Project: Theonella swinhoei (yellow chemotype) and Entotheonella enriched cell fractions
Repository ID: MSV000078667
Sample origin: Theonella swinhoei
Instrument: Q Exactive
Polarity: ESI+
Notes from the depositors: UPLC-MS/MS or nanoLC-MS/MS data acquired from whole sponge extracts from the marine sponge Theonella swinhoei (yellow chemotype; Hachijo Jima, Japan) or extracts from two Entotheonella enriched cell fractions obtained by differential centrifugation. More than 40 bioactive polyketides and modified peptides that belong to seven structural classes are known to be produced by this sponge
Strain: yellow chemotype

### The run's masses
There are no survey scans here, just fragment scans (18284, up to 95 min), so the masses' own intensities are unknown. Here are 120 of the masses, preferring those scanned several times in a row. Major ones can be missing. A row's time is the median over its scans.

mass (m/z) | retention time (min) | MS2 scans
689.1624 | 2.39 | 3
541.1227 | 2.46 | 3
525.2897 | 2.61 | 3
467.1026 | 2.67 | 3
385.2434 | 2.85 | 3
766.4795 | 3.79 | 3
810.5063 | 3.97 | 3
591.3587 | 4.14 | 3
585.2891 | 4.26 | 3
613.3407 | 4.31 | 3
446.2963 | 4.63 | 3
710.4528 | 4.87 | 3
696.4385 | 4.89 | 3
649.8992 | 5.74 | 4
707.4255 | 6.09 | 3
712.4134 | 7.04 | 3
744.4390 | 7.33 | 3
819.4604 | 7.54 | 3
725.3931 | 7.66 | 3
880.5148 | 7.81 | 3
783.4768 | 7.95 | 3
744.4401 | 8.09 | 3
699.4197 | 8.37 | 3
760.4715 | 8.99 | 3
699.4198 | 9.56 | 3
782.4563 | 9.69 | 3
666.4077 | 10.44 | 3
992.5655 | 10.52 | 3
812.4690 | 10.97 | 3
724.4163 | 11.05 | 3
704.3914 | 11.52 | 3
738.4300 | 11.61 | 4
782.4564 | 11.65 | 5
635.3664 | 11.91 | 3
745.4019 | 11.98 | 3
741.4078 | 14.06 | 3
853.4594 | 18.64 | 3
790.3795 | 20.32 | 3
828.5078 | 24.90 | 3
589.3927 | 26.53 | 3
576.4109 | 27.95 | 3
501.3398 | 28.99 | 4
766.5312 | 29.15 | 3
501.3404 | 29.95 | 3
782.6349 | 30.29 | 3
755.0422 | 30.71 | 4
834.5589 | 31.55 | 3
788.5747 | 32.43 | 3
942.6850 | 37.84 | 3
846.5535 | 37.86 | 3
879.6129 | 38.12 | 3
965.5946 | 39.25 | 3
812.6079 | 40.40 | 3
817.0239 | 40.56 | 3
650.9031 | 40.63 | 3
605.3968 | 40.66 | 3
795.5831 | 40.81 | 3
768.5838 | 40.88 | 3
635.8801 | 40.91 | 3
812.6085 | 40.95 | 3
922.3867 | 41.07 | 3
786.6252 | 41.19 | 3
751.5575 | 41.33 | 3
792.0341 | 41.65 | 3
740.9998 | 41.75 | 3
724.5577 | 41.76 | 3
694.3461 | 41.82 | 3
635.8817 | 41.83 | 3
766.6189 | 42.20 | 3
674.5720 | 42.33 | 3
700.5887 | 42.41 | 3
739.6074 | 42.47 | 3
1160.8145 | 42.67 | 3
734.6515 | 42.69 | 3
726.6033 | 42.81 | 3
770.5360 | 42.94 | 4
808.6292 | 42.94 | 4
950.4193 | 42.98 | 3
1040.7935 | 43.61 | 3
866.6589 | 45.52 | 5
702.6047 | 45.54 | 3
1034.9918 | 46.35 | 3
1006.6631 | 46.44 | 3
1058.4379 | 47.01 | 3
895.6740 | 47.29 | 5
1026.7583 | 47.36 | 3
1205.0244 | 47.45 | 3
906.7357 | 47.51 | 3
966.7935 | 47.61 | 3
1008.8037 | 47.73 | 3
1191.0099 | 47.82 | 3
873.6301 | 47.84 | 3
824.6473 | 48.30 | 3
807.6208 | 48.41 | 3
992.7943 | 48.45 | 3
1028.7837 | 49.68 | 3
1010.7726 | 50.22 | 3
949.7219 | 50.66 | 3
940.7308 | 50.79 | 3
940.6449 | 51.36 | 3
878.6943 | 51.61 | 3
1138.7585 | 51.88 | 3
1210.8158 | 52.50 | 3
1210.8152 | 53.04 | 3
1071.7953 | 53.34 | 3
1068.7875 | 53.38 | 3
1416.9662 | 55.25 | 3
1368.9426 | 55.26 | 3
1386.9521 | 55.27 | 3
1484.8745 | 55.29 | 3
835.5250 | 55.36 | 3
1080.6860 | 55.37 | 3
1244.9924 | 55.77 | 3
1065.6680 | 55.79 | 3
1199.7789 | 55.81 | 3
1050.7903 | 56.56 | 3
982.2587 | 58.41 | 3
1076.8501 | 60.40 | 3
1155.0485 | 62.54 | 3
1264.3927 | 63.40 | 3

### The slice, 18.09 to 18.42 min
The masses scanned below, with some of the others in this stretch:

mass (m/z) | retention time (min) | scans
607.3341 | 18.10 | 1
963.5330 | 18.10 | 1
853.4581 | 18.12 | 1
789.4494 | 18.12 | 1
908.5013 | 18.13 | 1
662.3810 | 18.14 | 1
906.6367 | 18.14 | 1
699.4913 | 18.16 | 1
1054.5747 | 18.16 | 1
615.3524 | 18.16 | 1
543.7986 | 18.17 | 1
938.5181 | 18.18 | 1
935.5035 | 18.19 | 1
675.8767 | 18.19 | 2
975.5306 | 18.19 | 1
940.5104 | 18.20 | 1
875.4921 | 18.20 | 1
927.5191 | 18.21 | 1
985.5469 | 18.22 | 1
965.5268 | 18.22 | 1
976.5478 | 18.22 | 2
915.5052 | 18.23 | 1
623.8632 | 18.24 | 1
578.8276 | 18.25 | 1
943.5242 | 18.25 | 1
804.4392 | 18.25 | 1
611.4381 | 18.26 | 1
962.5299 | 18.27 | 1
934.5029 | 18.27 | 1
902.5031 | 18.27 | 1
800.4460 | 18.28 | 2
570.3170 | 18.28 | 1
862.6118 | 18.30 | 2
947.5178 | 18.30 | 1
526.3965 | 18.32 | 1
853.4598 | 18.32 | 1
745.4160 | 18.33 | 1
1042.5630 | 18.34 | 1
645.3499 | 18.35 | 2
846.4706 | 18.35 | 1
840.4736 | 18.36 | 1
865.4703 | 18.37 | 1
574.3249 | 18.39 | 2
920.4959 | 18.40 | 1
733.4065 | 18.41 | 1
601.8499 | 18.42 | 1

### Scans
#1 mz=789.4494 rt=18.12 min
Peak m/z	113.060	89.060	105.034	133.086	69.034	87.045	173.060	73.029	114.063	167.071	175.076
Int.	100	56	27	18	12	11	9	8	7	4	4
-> Small ions: 89.060 C4H9O2+, 87.045 C4H7O2+, 73.029 C3H5O2+. Commonly read as 89.060 (polyethylene glycol unit), though other structures fit.

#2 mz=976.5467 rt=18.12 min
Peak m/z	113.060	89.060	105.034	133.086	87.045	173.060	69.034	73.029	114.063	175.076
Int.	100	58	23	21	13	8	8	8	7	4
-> Small ions: 89.060 C4H9O2+, 87.045 C4H7O2+, 73.029 C3H5O2+. Commonly read as 89.060 (polyethylene glycol unit), though other structures fit.

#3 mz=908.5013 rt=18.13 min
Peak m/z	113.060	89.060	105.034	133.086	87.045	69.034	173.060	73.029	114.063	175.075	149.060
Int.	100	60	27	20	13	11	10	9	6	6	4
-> Best ion formula, uncertain: C47H74NO16+. Confidence 0.72.
Peak assignments:
  175.075 C11H11O2+
  149.060 C9H9O2+
  113.060 C6H9O2+
  105.034 C7H5O+
  89.060 C4H9O2+
  87.045 C4H7O2+
  73.029 C3H5O2+
  69.034 C4H5O+

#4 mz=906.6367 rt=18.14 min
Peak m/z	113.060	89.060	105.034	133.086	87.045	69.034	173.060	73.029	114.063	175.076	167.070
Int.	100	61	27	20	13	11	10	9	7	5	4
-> Small ions: 89.060 C4H9O2+, 87.045 C4H7O2+, 73.029 C3H5O2+. Commonly read as 89.060 (polyethylene glycol unit), though other structures fit.

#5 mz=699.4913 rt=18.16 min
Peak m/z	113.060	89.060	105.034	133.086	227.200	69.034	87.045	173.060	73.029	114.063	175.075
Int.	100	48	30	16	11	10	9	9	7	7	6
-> [M+H]+ of C35H70O13; probably CCCCCCCCCCCC(=O)OCCOCCOCCOCCOCCOCCOCCOCCOCCOCCOCCOC or a near isomer. Confidence 0.71.
Peak assignments:
  227.200 C14H27O2+
  175.075 C11H11O2+
  113.060 C6H9O2+
  105.034 C7H5O+
  89.060 C4H9O2+
  87.045 C4H7O2+
  73.029 C3H5O2+
  69.034 C4H5O+

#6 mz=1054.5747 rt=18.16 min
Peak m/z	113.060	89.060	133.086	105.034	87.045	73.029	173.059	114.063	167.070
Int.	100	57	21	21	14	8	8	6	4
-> Small ions: 89.060 C4H9O2+, 87.045 C4H7O2+, 73.029 C3H5O2+. Commonly read as 89.060 (polyethylene glycol unit), though other structures fit.

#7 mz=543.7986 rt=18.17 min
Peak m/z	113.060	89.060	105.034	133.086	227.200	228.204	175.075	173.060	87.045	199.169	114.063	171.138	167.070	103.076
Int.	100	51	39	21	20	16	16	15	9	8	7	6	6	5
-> Small ions: 89.060 C4H9O2+, 87.045 C4H7O2+. Commonly read as 89.060 (polyethylene glycol unit), though other structures fit.

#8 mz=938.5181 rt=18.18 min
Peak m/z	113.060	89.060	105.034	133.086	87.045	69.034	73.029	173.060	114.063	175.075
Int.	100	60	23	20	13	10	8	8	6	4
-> Best ion formula, uncertain: C48H76NO17+. Confidence 0.53.
Peak assignments:
  175.075 C11H11O2+
  113.060 C6H9O2+
  105.034 C7H5O+
  89.060 C4H9O2+
  87.045 C4H7O2+
  73.029 C3H5O2+
  69.034 C4H5O+

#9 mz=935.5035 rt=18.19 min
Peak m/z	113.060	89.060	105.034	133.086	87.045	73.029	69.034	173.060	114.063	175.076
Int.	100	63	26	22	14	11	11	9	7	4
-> Small ions: 89.060 C4H9O2+, 87.045 C4H7O2+, 73.029 C3H5O2+. Commonly read as 89.060 (polyethylene glycol unit), though other structures fit.

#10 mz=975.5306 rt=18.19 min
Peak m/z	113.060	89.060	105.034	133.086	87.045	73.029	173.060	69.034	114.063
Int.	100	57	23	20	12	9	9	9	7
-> Small ions: 89.060 C4H9O2+, 87.045 C4H7O2+, 73.029 C3H5O2+. Commonly read as 89.060 (polyethylene glycol unit), though other structures fit.

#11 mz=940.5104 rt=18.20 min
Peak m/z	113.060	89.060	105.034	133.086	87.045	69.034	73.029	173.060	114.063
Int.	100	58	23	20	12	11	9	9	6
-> Small ions: 89.060 C4H9O2+, 87.045 C4H7O2+, 73.029 C3H5O2+. Commonly read as 89.060 (polyethylene glycol unit), though other structures fit.

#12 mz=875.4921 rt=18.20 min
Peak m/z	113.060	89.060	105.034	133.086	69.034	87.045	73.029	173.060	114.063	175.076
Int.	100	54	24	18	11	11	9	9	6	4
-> Small ions: 89.060 C4H9O2+, 87.045 C4H7O2+, 73.029 C3H5O2+. Commonly read as 89.060 (polyethylene glycol unit), though other structures fit.

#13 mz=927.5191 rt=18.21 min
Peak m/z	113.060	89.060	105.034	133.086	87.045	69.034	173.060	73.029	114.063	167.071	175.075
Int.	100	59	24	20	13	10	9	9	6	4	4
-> Small ions: 89.060 C4H9O2+, 87.045 C4H7O2+, 73.029 C3H5O2+. Commonly read as 89.060 (polyethylene glycol unit), though other structures fit.

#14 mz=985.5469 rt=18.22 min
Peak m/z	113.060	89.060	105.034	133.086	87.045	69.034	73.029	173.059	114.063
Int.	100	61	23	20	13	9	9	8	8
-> Small ions: 89.060 C4H9O2+, 87.045 C4H7O2+, 73.029 C3H5O2+. Commonly read as 89.060 (polyethylene glycol unit), though other structures fit.

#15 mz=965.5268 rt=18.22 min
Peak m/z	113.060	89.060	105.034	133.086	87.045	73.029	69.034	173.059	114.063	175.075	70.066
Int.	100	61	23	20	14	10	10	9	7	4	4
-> Small ions: 89.060 C4H9O2+, 87.045 C4H7O2+, 73.029 C3H5O2+. Commonly read as 89.060 (polyethylene glycol unit), though other structures fit.

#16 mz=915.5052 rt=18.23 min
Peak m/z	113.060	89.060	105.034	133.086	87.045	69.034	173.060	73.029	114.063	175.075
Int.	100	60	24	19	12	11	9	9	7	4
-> Small ions: 89.060 C4H9O2+, 87.045 C4H7O2+, 73.029 C3H5O2+. Commonly read as 89.060 (polyethylene glycol unit), though other structures fit.

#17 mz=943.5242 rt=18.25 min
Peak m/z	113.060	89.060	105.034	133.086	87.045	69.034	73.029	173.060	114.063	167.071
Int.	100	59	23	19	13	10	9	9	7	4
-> Small ions: 89.060 C4H9O2+, 87.045 C4H7O2+, 73.029 C3H5O2+. Commonly read as 89.060 (polyethylene glycol unit), though other structures fit.

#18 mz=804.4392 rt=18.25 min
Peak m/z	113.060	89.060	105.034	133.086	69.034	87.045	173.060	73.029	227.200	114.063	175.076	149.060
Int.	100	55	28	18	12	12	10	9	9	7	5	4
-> Small ions: 89.060 C4H9O2+, 87.045 C4H7O2+, 73.029 C3H5O2+. Commonly read as 89.060 (polyethylene glycol unit), though other structures fit.

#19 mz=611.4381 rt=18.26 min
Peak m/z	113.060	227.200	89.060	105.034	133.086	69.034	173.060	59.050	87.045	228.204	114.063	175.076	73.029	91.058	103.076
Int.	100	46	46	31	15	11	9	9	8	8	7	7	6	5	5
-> Best ion formula, uncertain: C31H63O11+. Confidence 0.75.
Peak assignments:
  227.200 C14H27O2+
  175.076 C11H11O2+
  113.060 C6H9O2+
  105.034 C7H5O+
  103.076 C5H11O2+
  89.060 C4H9O2+
  87.045 C4H7O2+
  73.029 C3H5O2+
  69.034 C4H5O+
  59.050 C3H7O+

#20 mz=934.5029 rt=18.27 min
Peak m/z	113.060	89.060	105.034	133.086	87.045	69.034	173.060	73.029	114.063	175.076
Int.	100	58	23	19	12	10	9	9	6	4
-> Best ion formula, uncertain: C45H76NO19+. Confidence 0.53.
Peak assignments:
  175.076 C11H11O2+
  113.060 C6H9O2+
  105.034 C7H5O+
  89.060 C4H9O2+
  87.045 C4H7O2+
  73.029 C3H5O2+
  69.034 C4H5O+

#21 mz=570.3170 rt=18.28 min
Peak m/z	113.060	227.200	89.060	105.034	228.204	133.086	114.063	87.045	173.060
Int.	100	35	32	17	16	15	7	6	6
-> Small ions: 89.060 C4H9O2+, 87.045 C4H7O2+. Commonly read as 89.060 (polyethylene glycol unit), though other structures fit.

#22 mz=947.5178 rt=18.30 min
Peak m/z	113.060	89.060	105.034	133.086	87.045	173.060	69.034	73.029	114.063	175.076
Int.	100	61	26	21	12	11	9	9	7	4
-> Small ions: 89.060 C4H9O2+, 87.045 C4H7O2+, 73.029 C3H5O2+. Commonly read as 89.060 (polyethylene glycol unit), though other structures fit.

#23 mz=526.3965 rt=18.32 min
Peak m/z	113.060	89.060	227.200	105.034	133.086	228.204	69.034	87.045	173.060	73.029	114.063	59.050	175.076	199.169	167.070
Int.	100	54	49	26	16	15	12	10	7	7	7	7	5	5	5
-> Ion C26H56NO9+, likely [M+NH4]+ of C26H52O9; structure open. Confidence 0.79.
Ranked candidates for C26H52O9 [M+NH4]+:
  CCCCCCCCCCCC(=O)OCCOCCOCCOCCOCCOCCOCCO, p=12%
  something else, p=88%
Peak assignments:
  227.200 C14H27O2+
  199.169 C12H23O2+
  175.076 C11H11O2+
  167.070 C9H11O3+
  113.060 C6H9O2+
  105.034 C7H5O+
  89.060 C4H9O2+
  87.045 C4H7O2+
  73.029 C3H5O2+
  69.034 C4H5O+
  59.050 C3H7O+

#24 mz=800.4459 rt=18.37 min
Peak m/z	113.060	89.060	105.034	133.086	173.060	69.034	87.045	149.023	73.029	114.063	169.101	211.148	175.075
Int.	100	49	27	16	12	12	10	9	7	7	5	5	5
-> Small ions: 89.060 C4H9O2+, 87.045 C4H7O2+, 73.029 C3H5O2+. Commonly read as 89.060 (polyethylene glycol unit), though other structures fit.

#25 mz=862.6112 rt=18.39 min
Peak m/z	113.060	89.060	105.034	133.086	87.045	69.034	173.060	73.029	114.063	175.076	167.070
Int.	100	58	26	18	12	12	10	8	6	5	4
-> Small ions: 89.060 C4H9O2+, 87.045 C4H7O2+, 73.029 C3H5O2+. Commonly read as 89.060 (polyethylene glycol unit), though other structures fit.

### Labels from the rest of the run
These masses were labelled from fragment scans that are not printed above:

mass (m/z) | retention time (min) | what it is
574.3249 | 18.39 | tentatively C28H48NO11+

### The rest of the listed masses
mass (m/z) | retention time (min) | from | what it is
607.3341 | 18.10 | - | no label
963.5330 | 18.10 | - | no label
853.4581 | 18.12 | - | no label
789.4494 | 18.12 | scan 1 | no label
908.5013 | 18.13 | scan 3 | tentatively C47H74NO16+
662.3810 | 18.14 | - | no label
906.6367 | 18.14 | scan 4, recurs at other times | no label (perhaps background, or a peak's tail)
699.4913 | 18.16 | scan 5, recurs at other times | likely CCCCCCCCCCCC(=O)OCCOCCOCCOCCOCCOCCOCCOCCOCCOCCOCCOC or an isomer, C35H70O13 [M+H]+, usually a lab contaminant (perhaps background, or a peak's tail)
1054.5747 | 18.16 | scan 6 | no label
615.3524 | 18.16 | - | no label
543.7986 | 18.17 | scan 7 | no label
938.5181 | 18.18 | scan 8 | tentatively C48H76NO17+
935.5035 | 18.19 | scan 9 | no label
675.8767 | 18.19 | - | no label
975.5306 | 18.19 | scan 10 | no label
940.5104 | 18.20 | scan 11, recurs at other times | no label (perhaps background, or a peak's tail)
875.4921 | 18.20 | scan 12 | no label
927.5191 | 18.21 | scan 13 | no label
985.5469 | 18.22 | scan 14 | no label
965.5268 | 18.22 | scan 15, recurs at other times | no label (perhaps background, or a peak's tail)
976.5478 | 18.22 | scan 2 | no label
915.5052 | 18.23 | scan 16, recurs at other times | no label (perhaps background, or a peak's tail)
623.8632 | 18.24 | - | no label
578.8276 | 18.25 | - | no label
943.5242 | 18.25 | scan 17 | no label
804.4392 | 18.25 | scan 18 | no label
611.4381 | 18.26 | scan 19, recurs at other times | tentatively C31H63O11+ (perhaps background, or a peak's tail)
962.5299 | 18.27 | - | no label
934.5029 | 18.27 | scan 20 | tentatively C45H76NO19+
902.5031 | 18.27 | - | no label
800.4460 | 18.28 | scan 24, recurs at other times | no label (perhaps background, or a peak's tail)
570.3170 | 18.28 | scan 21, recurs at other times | no label (perhaps background, or a peak's tail)
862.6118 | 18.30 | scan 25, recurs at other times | no label (perhaps background, or a peak's tail)
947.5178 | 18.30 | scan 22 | no label
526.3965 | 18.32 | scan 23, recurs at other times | probably C26H52O9 [M+NH4]+ (perhaps background, or a peak's tail)
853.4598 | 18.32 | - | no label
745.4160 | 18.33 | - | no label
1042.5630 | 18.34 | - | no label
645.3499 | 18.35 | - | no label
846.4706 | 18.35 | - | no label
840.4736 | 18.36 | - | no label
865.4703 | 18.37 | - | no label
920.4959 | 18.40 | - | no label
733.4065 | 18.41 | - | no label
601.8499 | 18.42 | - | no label